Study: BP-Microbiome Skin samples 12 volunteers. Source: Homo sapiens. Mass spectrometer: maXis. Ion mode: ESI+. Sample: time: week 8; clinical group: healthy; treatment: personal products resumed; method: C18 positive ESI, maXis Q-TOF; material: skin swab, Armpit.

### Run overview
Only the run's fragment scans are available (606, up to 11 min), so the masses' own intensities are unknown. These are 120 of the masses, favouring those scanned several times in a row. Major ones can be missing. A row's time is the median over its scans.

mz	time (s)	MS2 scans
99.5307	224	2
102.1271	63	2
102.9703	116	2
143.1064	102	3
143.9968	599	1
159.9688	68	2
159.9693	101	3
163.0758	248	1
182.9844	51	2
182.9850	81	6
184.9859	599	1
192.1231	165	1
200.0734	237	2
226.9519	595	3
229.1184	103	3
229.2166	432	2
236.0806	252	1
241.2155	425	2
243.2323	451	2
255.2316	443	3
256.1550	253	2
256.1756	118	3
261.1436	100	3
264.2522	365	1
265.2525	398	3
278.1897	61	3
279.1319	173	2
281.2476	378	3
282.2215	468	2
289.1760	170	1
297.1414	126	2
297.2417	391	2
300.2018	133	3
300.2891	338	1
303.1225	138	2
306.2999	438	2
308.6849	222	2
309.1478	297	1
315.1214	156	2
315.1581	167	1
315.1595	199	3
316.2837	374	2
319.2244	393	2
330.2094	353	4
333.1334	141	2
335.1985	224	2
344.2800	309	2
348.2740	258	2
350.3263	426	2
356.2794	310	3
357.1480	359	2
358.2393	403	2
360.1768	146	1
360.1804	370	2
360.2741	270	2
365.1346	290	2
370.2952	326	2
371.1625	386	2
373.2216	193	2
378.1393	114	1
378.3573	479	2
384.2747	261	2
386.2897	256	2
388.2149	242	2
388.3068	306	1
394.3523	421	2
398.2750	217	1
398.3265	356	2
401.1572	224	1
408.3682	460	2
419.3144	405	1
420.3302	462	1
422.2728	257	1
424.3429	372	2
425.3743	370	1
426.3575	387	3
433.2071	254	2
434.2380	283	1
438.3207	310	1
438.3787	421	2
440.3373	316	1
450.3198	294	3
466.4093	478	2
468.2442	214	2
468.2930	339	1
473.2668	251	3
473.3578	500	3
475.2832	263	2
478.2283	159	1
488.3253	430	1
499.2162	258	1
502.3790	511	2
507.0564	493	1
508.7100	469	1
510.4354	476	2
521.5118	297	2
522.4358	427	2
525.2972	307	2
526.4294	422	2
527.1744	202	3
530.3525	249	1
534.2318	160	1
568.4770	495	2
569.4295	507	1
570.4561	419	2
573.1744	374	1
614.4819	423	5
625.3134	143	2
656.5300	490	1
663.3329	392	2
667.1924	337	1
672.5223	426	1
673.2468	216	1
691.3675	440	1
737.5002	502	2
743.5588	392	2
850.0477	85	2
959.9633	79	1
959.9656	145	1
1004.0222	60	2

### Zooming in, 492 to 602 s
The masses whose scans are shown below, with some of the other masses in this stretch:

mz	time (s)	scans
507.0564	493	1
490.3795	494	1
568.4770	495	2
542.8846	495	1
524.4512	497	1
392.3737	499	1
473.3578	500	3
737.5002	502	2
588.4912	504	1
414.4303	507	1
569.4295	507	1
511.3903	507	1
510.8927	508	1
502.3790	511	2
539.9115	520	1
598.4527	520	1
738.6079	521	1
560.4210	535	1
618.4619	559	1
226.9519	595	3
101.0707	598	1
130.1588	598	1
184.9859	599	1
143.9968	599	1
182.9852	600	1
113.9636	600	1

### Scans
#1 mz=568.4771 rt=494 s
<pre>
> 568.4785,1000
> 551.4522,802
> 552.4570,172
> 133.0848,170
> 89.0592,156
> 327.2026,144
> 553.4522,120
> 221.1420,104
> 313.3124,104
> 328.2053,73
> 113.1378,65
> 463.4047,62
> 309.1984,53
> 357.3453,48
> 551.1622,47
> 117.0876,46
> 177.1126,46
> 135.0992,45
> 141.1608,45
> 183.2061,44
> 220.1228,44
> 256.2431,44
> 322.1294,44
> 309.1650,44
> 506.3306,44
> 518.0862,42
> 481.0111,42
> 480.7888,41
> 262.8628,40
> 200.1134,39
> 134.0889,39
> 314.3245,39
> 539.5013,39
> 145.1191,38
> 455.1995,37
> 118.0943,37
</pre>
[M+NH4]+ of C30H62O8; a weak lead is CCCCCCCCCCCCCCCCOCCOCCOCCOCCOCCOCCOCCO or something close to it. Likely class: Organooxygen compounds. This scan alone may not settle the call.
Peak formulas, by exact mass: 327.2026: C14H31O8+; 551.4522: C30H63O8+ (NH3 lost); 568.4785: C30H66NO8+ precursor

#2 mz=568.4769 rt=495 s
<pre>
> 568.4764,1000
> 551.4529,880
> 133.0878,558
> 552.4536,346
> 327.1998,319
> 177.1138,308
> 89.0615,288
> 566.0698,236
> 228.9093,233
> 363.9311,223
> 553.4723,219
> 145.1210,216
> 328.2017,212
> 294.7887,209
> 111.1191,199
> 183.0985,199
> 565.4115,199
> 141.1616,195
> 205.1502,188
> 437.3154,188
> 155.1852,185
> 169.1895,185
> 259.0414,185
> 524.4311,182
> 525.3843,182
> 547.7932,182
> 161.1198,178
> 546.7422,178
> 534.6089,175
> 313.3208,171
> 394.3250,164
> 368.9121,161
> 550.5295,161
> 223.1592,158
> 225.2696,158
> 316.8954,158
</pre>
Best ion formula, uncertain: C30H66NO8+. This scan alone may not settle the call. Much of the strong signal is not assigned to this ion.

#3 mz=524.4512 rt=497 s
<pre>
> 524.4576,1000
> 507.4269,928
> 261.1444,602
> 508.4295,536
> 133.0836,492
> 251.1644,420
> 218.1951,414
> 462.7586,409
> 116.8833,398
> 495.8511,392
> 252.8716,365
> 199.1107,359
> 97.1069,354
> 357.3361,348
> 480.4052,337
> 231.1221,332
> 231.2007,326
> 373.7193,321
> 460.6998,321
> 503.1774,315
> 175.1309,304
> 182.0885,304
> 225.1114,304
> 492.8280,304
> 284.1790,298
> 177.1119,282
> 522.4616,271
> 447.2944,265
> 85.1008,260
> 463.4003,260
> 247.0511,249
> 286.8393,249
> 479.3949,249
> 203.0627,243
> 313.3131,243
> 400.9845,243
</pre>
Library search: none. Formula: undetermined. Neutral losses: NH3 to 507.4269, C2H7N to 479.3949. By mass alone: 85.1008 C6H13+.

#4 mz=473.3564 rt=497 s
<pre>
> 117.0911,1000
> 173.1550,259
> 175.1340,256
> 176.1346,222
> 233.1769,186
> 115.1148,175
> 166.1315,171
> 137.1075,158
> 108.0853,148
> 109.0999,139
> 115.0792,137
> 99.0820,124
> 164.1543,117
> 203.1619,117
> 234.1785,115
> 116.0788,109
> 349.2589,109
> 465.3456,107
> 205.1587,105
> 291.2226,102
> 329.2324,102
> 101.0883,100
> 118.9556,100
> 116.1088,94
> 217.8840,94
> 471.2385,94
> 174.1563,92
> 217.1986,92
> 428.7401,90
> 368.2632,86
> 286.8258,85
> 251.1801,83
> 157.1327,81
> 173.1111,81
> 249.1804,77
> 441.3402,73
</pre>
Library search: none. Formula: undetermined. By mass alone: 173.1550 C10H21O2+, 137.1075 C8H13N2+.

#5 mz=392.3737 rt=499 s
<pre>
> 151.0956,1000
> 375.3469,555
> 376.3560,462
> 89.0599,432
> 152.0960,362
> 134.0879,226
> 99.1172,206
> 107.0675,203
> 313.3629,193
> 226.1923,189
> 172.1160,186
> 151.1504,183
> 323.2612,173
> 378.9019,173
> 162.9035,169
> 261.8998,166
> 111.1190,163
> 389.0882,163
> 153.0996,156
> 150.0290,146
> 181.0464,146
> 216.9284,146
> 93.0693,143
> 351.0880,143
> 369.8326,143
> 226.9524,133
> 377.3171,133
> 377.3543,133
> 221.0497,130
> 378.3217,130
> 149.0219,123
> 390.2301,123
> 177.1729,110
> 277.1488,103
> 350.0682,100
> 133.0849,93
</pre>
C22H50NO4+; most likely C22H46O4 as [M+NH4]+. No structure assigned. Much of the strong signal is not assigned to this ion.

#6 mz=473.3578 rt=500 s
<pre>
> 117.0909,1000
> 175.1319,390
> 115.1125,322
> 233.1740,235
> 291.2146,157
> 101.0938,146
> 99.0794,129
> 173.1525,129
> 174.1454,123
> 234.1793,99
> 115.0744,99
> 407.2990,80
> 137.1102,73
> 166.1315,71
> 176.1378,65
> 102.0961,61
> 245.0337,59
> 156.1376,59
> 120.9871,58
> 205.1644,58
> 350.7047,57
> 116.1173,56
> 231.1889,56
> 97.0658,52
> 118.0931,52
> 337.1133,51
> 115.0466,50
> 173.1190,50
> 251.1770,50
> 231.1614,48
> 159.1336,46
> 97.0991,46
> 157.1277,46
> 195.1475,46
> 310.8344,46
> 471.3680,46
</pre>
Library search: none. Formula: undetermined. By mass alone: 115.1125 C7H15O+, 97.0658 C6H9O+.

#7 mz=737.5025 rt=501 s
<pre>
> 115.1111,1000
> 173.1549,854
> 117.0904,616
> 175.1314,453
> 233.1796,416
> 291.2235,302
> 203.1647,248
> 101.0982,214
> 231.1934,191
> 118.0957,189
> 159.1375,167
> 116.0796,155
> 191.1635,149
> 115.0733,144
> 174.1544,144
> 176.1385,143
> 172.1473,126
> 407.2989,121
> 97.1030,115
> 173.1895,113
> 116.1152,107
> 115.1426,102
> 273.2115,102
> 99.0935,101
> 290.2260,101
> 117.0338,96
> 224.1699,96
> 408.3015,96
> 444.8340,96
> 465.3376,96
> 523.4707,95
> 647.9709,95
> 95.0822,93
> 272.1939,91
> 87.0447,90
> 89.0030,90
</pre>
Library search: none. Formula: undetermined. By mass alone: 173.1895 C11H25O+, 173.1549 C10H21O2+, 87.0447 C4H7O2+.

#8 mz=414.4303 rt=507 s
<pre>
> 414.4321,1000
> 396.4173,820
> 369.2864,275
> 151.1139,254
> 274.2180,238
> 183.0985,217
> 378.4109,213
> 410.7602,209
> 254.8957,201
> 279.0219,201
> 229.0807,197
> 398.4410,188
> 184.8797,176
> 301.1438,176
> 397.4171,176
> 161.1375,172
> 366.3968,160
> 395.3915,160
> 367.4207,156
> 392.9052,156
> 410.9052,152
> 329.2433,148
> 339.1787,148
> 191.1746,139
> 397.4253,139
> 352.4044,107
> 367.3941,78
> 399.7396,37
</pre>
Best ion formula, uncertain: C26H56NO2+. Much of the strong signal is not assigned to this ion.

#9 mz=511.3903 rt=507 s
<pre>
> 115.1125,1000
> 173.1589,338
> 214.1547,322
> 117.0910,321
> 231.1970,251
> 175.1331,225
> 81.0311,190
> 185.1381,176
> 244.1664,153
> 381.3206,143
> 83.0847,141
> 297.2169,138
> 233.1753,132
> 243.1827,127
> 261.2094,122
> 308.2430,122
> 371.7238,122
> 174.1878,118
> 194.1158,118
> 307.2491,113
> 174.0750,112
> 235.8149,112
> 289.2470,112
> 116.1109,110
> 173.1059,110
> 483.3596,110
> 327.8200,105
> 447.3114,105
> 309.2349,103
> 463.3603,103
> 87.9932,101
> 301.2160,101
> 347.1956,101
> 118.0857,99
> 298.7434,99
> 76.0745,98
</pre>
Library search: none. Formula: undetermined. Neutral losses: C2H4 to 483.3596. By mass alone: 118.0857 C5H12NO2+, 83.0847 C6H11+, 76.0745 C3H10NO+.

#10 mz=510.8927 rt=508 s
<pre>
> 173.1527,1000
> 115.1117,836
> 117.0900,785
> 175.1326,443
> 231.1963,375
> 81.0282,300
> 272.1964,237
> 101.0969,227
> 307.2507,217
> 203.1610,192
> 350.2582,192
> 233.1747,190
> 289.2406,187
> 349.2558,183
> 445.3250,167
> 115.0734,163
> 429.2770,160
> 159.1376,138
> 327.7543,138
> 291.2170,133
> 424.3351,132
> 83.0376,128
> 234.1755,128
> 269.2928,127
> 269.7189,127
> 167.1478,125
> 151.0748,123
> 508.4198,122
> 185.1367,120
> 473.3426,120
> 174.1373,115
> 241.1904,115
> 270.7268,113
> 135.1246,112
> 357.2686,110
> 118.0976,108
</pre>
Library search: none. Formula: undetermined. By mass alone: 118.0976 C4H12N3O+, 101.0969 C6H13O+.

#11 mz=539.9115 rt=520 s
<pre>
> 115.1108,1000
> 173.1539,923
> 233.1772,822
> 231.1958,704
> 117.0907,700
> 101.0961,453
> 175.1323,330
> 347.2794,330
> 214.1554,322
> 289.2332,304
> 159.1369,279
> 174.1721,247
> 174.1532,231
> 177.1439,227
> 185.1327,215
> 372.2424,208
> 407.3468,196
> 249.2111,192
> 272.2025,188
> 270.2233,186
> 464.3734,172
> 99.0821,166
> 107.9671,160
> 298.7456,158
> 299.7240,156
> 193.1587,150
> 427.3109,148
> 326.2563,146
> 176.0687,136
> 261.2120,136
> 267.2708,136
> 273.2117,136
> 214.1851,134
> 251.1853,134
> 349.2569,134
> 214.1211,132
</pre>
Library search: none. Formula: undetermined. By mass alone: 174.1721 C7H20N5+.

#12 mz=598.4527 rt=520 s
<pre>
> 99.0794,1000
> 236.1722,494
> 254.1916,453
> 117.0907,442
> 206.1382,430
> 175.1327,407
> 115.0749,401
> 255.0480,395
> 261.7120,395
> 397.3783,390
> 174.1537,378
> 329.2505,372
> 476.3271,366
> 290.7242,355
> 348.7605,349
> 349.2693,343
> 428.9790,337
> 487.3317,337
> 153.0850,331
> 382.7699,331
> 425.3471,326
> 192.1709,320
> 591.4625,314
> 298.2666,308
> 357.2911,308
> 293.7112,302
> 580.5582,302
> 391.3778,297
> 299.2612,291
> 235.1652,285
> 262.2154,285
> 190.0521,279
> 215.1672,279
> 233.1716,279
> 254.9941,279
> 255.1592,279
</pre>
Best ion formula, uncertain: C30H64NO10+. The call may need more than this one scan.

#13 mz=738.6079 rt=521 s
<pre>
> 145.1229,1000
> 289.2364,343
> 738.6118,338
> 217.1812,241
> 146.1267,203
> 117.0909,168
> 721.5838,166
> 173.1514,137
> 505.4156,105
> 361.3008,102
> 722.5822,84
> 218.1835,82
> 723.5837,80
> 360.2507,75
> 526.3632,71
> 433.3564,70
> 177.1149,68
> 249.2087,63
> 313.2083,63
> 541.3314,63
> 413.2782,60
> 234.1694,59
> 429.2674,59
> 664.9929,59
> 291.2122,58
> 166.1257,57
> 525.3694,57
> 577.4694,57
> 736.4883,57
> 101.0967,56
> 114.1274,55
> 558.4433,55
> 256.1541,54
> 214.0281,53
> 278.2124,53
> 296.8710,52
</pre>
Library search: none. Formula: undetermined. Neutral losses: NH3 to 721.5838. By mass alone: 114.1274 C7H16N+.

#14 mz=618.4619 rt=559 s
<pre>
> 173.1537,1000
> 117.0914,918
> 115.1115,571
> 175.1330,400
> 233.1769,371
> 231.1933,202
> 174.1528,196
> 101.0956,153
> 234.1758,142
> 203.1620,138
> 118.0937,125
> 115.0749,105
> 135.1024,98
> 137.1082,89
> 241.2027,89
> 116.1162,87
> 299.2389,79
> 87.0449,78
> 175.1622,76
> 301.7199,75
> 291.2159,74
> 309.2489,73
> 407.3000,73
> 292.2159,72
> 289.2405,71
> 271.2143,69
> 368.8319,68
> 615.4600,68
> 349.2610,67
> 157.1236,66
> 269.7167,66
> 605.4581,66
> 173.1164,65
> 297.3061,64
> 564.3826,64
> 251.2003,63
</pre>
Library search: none. Formula: undetermined. By mass alone: 157.1236 C9H17O2+, 137.1082 C8H13N2+, 87.0449 C4H7O2+.

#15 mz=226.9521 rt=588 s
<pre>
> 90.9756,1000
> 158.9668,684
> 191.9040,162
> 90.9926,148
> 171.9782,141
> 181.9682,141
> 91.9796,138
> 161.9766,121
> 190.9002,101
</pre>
Reads as salt cluster ion. This scan alone may not settle the call.

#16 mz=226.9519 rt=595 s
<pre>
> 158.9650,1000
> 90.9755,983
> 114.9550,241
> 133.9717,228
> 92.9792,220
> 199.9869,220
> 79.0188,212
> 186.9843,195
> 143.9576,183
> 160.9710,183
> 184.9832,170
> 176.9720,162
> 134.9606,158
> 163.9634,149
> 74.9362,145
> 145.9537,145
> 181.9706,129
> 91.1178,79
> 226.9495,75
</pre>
Reads as salt cluster ion. This scan alone may not settle the call.

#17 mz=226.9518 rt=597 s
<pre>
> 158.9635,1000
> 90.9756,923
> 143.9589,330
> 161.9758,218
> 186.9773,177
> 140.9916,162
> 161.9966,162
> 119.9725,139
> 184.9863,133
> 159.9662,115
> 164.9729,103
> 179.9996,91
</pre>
Reads as salt cluster ion.

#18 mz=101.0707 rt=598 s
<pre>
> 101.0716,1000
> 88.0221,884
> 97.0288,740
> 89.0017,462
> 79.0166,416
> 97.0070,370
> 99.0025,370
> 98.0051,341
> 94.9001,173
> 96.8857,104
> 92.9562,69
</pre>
Best ion formula, uncertain: C4H9N2O+. This scan alone may not settle the call. Much of the strong signal is not assigned to this ion.

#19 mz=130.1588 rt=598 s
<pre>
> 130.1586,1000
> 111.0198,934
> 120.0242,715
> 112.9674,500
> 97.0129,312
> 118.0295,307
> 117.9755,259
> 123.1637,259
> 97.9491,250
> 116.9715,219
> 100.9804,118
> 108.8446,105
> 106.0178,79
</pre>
Best ion formula, uncertain: C8H20N+. This scan alone may not settle the call. Much of the strong signal is not assigned to this ion.

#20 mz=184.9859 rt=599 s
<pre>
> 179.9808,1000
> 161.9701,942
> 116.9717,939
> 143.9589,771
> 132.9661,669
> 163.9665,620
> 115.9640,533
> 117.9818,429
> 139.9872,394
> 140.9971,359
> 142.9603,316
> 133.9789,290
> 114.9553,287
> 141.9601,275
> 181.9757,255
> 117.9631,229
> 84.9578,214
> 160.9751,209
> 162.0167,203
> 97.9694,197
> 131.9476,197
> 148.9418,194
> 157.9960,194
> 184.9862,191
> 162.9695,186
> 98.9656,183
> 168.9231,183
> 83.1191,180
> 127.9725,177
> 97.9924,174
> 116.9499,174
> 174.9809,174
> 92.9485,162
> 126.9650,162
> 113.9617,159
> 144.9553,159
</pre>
Reads as inorganic or metal-containing ion. This scan alone may not settle the call.

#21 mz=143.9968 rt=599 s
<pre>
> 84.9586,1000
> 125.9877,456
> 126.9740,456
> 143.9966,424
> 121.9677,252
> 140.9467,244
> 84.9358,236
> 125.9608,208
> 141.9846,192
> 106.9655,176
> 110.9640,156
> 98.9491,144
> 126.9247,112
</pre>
Reads as inorganic or metal-containing ion. This scan alone may not settle the call.

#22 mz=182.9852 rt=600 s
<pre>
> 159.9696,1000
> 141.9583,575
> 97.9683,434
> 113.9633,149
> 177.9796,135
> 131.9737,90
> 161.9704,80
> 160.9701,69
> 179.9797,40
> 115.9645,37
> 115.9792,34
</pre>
Reads as inorganic or metal-containing ion.

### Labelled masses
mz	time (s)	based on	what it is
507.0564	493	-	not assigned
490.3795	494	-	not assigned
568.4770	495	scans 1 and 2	tentatively CCCCCCCCCCCCCCCCOCCOCCOCCOCCOCCOCCOCCO or an isomer, C30H62O8 [M+NH4]+, usually a lab contaminant
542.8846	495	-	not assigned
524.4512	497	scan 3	not assigned
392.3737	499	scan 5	probably C22H46O4 [M+NH4]+ (the spectrum may be mixed)
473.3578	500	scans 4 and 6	not assigned
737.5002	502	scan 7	not assigned
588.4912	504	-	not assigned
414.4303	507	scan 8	tentatively C26H56NO2+ (the spectrum may be mixed)
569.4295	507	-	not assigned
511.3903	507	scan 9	not assigned
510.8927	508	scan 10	not assigned
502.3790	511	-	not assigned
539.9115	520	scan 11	not assigned
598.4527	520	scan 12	tentatively C30H64NO10+
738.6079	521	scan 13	not assigned
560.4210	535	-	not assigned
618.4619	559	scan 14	not assigned
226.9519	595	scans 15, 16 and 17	probably a salt cluster ion
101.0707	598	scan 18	tentatively C4H9N2O+ (the spectrum may be mixed)
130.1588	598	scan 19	tentatively C8H20N+ (the spectrum may be mixed)
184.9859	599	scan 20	probably an inorganic or metal-containing ion
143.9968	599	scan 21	probably an inorganic or metal-containing ion
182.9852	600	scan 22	probably an inorganic or metal-containing ion
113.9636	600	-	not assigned